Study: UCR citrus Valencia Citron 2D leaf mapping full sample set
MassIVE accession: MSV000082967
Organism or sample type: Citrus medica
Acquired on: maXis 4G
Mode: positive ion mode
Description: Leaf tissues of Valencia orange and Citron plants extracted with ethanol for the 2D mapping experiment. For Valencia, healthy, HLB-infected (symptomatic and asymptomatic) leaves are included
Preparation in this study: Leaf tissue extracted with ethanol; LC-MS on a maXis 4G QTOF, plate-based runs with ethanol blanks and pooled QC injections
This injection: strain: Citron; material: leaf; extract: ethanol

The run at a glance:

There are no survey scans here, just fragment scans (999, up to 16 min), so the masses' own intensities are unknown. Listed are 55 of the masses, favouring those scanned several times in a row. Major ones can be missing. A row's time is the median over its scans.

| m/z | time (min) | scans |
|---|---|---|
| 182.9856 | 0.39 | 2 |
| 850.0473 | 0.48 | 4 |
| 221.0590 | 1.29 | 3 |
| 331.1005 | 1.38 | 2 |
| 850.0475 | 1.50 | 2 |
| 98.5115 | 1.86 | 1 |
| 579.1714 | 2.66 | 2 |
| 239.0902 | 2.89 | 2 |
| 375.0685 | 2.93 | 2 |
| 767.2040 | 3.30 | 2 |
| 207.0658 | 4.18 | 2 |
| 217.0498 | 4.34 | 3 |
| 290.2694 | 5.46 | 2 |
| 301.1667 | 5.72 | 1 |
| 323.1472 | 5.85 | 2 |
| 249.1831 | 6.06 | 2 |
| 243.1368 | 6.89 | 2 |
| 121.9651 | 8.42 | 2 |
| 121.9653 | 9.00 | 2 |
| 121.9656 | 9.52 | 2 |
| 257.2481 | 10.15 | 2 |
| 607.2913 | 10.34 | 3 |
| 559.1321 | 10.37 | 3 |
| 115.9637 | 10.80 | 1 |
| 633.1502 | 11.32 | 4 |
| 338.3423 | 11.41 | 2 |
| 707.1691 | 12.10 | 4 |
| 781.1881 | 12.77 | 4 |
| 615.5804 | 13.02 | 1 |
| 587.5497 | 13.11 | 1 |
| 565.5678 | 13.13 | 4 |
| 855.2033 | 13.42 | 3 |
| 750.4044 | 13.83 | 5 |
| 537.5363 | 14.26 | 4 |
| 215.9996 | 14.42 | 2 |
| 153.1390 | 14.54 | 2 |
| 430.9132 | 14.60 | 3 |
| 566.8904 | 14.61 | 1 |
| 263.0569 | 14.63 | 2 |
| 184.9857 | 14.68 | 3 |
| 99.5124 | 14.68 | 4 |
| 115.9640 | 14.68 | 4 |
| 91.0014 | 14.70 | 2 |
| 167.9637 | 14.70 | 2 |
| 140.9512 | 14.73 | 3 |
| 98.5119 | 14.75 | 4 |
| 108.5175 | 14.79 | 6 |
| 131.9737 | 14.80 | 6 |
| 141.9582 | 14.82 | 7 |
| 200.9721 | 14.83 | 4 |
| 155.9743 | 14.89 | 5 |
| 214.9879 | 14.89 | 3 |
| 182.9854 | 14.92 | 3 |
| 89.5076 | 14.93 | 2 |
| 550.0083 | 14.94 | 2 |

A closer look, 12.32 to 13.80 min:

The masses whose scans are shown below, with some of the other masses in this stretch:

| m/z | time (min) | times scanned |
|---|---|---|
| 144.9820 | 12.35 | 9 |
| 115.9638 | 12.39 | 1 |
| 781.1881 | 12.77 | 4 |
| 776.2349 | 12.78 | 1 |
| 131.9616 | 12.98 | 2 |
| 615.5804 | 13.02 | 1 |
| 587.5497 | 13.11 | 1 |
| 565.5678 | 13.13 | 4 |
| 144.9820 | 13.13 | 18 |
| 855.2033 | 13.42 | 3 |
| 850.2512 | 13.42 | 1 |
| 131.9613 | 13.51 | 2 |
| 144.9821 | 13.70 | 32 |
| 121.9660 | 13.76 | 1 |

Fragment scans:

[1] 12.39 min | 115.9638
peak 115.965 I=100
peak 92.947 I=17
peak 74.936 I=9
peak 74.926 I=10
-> Likely inorganic or metal-containing ion.

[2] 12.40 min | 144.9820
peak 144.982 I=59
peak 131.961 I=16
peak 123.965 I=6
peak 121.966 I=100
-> Likely inorganic or metal-containing ion.

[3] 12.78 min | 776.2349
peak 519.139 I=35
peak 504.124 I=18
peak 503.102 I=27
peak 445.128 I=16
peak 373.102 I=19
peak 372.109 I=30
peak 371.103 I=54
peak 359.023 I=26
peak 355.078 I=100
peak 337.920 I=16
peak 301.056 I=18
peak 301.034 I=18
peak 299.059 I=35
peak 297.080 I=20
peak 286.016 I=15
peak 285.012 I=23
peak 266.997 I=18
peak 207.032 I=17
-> Likely siloxane background ion. A better scan would help confirm this.

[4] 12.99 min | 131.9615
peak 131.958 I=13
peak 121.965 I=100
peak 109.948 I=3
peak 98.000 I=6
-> Likely inorganic or metal-containing ion. A better scan would help confirm this.

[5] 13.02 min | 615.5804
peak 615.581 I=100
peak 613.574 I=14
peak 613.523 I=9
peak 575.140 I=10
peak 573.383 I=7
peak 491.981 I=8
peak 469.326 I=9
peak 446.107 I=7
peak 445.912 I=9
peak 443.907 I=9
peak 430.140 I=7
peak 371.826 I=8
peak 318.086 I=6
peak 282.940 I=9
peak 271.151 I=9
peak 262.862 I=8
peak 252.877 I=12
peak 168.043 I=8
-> Ion formula C38H76N2NaO2+; adduct and structure open. This ion alone may not settle the call.

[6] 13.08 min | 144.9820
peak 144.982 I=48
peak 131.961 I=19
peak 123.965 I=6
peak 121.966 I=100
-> Likely inorganic or metal-containing ion.

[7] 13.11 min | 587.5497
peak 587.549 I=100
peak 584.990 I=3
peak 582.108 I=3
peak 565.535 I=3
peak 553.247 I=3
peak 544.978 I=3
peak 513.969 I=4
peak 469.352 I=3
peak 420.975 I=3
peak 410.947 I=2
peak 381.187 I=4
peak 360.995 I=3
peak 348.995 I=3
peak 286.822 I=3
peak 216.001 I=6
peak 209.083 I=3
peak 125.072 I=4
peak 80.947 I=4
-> Ion formula C36H72N2NaO2+; adduct and structure open. This ion alone may not settle the call.

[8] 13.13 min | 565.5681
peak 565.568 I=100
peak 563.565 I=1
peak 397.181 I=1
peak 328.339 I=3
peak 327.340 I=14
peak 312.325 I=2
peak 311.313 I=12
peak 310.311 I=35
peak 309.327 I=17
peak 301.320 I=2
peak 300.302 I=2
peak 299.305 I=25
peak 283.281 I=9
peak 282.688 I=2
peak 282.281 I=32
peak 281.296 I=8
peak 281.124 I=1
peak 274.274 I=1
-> Likely N-[2-(hexadecanoylamino)ethyl]octadecanamide, CCCCCCCCCCCCCCCCCC(=O)NCCNC(=O)CCCCCCCCCCCCCCC or a close isomer (C36H72N2O2, [M+H]+). A better scan would help confirm this.
Annotated peaks: 312.325: C20H42NO+; 310.311: C20H40NO+; 309.327: C20H41N2+; 301.320: C18H41N2O+; 299.305: C18H39N2O+; 281.296: C18H37N2+

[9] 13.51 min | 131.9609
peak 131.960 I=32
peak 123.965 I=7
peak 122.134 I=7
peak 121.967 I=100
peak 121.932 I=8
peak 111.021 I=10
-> Likely inorganic or metal-containing ion. A better scan would help confirm this.

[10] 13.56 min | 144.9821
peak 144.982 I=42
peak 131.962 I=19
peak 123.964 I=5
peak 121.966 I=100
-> Likely inorganic or metal-containing ion.

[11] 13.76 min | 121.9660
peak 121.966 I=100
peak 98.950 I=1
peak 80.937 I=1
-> Likely inorganic or metal-containing ion. A better scan would help confirm this.

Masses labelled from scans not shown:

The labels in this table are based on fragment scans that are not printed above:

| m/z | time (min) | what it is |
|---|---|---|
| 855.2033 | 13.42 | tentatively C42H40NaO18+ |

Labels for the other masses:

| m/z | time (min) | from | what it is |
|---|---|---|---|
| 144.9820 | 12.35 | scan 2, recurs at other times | probably an inorganic or metal-containing ion (perhaps background, or a peak's tail) |
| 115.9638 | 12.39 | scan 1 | probably an inorganic or metal-containing ion |
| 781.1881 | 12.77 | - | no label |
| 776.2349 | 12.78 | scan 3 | probably a siloxane background ion |
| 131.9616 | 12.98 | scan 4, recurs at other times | probably an inorganic or metal-containing ion (perhaps background, or a peak's tail) |
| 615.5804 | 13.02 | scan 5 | probably C38H76N2NaO2+ |
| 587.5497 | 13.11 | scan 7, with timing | probably [M+Na]+ of the molecule that gives 565.5678 (likely N-[2-(hexadecanoylamino)ethyl]octadecanamide or an isomer), usually a lab contaminant |
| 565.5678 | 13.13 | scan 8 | likely N-[2-(hexadecanoylamino)ethyl]octadecanamide or an isomer, C36H72N2O2 [M+H]+, usually a lab contaminant |
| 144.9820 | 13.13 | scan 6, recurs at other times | probably an inorganic or metal-containing ion (perhaps background, or a peak's tail) |
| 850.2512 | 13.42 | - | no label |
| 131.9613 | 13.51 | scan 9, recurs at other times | probably an inorganic or metal-containing ion (perhaps background, or a peak's tail) |
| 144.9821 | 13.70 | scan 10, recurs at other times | probably an inorganic or metal-containing ion (perhaps background, or a peak's tail) |
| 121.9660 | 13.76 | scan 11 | probably an inorganic or metal-containing ion |

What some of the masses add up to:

- At 13.13 min, 2 masses probably come from one molecule, likely N-[2-(hexadecanoylamino)ethyl]octadecanamide or an isomer (C36H72N2O2), usually a lab contaminant: 565.5678 [M+H]+ and 587.5497 [M+Na]+.